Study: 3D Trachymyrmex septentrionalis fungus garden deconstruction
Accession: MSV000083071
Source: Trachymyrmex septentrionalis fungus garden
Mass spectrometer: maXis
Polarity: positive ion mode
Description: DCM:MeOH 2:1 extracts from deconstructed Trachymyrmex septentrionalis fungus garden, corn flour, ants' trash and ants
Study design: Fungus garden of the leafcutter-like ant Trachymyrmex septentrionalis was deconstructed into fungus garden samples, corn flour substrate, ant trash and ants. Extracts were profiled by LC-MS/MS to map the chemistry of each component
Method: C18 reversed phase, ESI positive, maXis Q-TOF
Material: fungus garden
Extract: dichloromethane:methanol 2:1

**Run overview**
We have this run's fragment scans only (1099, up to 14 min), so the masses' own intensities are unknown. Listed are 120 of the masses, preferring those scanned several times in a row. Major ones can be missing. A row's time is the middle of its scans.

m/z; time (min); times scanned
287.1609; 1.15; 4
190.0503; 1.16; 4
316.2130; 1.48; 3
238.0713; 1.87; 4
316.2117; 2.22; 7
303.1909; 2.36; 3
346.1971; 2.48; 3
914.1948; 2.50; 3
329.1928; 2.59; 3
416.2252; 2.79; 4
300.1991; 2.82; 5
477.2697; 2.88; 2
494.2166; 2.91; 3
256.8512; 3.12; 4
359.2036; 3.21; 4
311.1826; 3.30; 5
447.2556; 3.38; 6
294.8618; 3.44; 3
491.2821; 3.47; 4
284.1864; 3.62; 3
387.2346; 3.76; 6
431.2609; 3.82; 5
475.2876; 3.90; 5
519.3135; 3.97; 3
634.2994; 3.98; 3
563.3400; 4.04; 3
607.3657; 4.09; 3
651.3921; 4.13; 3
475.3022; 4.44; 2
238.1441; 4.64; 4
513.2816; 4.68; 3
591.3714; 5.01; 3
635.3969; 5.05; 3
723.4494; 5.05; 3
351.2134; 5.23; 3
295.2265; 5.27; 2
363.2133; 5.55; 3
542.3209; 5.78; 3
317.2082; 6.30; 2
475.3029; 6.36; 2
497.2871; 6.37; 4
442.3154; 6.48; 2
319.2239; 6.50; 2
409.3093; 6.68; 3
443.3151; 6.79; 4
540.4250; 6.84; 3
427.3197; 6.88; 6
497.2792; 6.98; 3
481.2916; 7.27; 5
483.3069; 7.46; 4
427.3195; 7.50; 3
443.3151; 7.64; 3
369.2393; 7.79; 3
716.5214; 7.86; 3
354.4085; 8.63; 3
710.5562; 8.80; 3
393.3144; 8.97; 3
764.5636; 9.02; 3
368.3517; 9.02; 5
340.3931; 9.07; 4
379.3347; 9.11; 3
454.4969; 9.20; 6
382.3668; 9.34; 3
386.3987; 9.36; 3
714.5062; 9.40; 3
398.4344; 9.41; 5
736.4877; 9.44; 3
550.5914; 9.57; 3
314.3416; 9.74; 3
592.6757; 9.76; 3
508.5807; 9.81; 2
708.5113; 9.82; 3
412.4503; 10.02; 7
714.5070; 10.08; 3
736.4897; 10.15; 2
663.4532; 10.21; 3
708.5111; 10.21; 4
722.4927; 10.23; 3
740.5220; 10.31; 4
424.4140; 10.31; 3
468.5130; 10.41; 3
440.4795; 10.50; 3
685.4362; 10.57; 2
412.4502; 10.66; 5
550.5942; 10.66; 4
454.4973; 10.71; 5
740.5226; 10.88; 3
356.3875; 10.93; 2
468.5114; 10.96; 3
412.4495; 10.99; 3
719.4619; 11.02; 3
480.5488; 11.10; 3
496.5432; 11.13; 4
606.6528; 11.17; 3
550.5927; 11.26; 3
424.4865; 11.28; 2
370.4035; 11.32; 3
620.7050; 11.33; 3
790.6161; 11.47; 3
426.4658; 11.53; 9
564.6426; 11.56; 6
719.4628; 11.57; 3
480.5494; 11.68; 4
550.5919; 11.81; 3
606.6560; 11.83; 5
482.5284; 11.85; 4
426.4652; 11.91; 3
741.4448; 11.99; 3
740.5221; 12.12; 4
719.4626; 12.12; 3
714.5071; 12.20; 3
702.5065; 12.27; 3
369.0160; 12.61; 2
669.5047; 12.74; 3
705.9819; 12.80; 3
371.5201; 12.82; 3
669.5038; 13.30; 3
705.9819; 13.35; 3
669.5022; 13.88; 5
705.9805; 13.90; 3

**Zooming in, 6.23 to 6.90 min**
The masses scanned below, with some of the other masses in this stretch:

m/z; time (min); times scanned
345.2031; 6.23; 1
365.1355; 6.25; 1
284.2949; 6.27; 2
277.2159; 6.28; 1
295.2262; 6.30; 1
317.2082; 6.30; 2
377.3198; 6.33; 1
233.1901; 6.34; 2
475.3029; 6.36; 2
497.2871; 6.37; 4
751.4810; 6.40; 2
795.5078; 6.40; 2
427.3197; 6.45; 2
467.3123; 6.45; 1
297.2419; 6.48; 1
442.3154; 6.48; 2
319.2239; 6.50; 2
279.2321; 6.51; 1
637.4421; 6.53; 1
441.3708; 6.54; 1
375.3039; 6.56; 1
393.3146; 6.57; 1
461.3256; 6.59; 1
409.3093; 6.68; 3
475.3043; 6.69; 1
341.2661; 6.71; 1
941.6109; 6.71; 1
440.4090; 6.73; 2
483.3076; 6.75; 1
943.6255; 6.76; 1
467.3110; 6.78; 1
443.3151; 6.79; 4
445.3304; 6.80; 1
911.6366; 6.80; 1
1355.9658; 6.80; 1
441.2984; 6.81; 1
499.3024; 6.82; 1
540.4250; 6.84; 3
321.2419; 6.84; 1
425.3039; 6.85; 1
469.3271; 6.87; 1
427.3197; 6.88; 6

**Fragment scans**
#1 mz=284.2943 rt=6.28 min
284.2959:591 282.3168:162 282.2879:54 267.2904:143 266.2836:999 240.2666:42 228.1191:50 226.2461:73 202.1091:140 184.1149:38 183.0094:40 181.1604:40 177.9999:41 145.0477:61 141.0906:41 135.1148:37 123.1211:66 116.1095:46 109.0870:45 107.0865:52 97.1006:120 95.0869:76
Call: Likely formula C18H37NO ([M+H]+, ion C18H38NO+).

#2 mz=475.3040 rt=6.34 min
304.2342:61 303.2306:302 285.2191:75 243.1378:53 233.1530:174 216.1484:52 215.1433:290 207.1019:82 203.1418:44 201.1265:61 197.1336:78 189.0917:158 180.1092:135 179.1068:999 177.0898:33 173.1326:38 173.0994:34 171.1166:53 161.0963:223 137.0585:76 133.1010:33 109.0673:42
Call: Tentative composition C28H43O6+.

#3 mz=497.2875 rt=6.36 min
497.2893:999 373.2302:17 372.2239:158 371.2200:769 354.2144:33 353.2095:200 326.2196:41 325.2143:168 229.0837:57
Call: Likely formula C28H42O6 ([M+Na]+, ion C28H42NaO6+). Likely class: Prenol lipids.

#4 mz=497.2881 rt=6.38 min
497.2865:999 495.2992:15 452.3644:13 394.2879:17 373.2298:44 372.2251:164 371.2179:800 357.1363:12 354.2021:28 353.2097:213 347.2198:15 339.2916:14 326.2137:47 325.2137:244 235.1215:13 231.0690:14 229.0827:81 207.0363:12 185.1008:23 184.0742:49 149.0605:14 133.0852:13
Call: Tentative composition C28H42NaO6+. This ion alone may not settle the call.

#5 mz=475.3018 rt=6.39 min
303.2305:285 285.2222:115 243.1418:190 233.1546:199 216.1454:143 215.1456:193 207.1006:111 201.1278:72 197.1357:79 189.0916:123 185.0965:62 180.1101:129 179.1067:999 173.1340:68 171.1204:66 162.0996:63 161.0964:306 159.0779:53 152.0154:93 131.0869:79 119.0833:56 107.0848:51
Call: Comes out with scan 3, and together they fit one molecule, C28H42O6, as [M+Na]+ there and [M+H]+ here. The ion is then C28H43O6+.

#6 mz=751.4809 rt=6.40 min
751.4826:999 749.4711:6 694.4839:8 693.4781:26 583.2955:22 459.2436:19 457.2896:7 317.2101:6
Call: Likely formula C36H72O14 ([M+Na]+, ion C36H72NaO14+). This scan alone may not settle the call.
Chance of each structure for C36H72O14 [M+Na]+: 0.36 CCCCCCCCCCCCOCCOCCOCCOCCOCCOCCOCCOCCOCCOCCOCCOCC(=O)O | 0.64 something else

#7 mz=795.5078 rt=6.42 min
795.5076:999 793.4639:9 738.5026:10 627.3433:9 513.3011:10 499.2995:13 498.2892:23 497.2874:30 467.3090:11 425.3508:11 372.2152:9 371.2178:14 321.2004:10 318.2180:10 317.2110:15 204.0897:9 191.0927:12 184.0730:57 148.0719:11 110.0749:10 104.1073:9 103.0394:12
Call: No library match. Formula: undetermined. Fragments with one fitting formula: 104.1073 C5H14NO+, 103.0394 C4H7O3+. Often a marker: 104.1073 (choline); isomers are possible.

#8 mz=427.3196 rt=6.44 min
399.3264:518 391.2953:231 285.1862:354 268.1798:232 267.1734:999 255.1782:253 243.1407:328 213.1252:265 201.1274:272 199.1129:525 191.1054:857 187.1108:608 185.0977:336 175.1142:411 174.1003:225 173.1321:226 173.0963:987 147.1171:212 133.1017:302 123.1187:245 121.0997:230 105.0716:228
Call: Tentative composition C28H43O3+. This scan alone may not settle the call.

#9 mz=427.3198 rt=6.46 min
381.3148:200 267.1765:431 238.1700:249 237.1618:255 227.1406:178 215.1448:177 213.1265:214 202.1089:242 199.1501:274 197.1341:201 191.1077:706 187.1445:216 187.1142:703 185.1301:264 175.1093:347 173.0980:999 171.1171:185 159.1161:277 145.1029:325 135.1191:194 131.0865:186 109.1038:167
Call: Tentative composition C28H43O3+. This scan alone may not settle the call. Some main peaks are unassigned, so the spectrum may be mixed.

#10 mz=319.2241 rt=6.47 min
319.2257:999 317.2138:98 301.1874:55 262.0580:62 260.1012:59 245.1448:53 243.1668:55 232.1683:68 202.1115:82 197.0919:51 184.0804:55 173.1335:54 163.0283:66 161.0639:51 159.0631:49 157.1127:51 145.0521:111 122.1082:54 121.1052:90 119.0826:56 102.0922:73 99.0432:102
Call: Ion formula C18H32NaO3+; adduct and structure open. This ion alone may not settle the call.

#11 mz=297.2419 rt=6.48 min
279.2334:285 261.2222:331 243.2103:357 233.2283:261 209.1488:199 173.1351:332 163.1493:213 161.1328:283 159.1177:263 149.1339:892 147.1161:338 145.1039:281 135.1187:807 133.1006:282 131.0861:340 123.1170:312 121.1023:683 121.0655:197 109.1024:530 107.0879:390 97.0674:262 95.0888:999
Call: Ion formula C18H33O3+; adduct and structure open.

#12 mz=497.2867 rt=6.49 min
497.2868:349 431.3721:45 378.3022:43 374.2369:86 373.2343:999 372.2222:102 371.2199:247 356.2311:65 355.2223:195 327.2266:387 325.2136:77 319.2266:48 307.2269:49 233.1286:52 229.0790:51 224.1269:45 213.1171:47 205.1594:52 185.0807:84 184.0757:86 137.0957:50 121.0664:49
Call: Likely formula C28H42O6 ([M+Na]+, ion C28H42NaO6+). This scan alone may not settle the call.

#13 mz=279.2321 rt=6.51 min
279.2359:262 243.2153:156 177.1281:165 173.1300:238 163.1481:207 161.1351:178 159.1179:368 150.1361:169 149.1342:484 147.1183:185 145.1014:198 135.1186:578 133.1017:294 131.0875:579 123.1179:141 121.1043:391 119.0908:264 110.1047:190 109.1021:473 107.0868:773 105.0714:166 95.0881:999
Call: Ion formula C18H31O2+; adduct and structure open. This scan alone may not settle the call. Some main peaks are unassigned, so the spectrum may be mixed.

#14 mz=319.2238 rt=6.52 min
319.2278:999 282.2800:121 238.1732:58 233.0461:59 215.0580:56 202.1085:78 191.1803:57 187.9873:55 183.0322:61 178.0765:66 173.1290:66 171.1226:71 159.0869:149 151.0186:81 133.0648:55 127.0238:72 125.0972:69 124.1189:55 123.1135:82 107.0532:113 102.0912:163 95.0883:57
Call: Ion formula C18H32NaO3+; adduct and structure open. This ion alone may not settle the call.

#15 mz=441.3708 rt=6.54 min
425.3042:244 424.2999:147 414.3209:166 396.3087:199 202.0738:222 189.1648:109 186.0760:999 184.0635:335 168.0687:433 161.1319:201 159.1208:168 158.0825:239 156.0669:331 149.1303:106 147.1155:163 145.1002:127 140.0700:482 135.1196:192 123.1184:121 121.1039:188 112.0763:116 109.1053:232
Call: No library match. Formula: undetermined. Fragments with one fitting formula: 158.0825 C7H12NO3+, 156.0669 C7H10NO3+.

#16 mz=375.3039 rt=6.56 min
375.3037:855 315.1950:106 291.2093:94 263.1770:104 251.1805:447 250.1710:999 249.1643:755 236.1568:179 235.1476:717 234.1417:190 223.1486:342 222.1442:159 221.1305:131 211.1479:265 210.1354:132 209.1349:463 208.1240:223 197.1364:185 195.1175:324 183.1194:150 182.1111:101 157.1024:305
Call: Tentative composition C28H39+. This ion alone may not settle the call.

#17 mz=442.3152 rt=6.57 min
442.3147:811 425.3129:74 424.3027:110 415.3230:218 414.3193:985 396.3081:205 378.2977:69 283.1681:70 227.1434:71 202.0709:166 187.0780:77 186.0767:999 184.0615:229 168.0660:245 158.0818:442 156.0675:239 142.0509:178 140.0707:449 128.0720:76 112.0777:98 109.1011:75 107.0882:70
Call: Ion formula C24H44NO6+; adduct and structure open.

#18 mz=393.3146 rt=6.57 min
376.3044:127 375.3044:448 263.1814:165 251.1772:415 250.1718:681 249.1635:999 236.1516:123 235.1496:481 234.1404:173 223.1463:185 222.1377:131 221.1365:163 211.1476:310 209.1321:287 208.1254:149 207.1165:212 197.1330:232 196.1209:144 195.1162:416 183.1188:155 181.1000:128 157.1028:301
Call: Tentative composition C28H41O+.

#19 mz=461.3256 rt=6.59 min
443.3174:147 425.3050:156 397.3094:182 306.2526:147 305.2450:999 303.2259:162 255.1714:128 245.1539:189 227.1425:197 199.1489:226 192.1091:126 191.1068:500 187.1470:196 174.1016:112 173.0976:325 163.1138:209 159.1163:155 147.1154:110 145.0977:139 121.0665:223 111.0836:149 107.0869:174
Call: Ion formula C28H45O5+; adduct and structure open.

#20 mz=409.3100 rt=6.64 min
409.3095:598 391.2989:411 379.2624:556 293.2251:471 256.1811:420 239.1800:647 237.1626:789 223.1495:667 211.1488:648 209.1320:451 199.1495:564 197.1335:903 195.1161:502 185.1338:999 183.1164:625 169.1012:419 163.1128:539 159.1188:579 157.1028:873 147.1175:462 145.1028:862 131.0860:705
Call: Tentative composition C28H41O2+.

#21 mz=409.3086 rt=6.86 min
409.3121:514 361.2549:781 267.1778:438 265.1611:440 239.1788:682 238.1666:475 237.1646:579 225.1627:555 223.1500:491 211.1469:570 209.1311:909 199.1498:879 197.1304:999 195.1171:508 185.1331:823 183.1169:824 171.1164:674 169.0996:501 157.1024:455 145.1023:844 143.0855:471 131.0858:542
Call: Tentative composition C28H41O2+.

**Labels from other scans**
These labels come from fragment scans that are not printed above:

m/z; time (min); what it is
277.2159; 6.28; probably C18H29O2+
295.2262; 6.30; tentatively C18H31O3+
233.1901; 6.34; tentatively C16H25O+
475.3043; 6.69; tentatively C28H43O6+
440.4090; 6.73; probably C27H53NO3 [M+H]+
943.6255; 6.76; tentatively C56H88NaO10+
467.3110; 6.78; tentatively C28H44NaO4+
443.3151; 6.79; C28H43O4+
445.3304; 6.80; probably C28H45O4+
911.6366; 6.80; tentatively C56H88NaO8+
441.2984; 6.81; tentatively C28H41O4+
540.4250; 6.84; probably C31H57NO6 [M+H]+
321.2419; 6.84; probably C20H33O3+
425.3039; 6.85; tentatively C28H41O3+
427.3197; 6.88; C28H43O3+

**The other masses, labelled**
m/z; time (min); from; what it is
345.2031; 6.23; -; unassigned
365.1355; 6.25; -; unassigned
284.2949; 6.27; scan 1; probably C18H37NO [M+H]+
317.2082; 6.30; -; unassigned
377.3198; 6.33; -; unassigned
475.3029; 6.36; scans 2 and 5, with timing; probably [M+H]+ of the molecule that gives 497.2871 (C28H42O6)
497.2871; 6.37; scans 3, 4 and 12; probably C28H42O6 [M+Na]+
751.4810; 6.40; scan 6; probably C36H72O14 [M+Na]+
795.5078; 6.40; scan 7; unassigned
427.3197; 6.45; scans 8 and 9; tentatively C28H43O3+
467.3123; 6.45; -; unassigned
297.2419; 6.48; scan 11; C18H33O3+
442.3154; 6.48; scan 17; C24H44NO6+
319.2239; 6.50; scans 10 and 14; probably C18H32NaO3+
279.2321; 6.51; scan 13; probably C18H31O2+ (the spectrum may be mixed)
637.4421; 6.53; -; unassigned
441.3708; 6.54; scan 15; unassigned
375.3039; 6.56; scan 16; tentatively C28H39+
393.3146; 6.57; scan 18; tentatively C28H41O+
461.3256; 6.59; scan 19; probably C28H45O5+
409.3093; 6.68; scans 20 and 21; tentatively C28H41O2+
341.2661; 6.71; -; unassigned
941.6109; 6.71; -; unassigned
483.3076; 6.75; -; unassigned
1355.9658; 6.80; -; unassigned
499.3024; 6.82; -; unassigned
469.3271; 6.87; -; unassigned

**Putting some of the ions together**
- At 6.37 min, 2 masses probably come from one molecule, C28H42O6: 497.2871 [M+Na]+ and 475.3029 [M+H]+.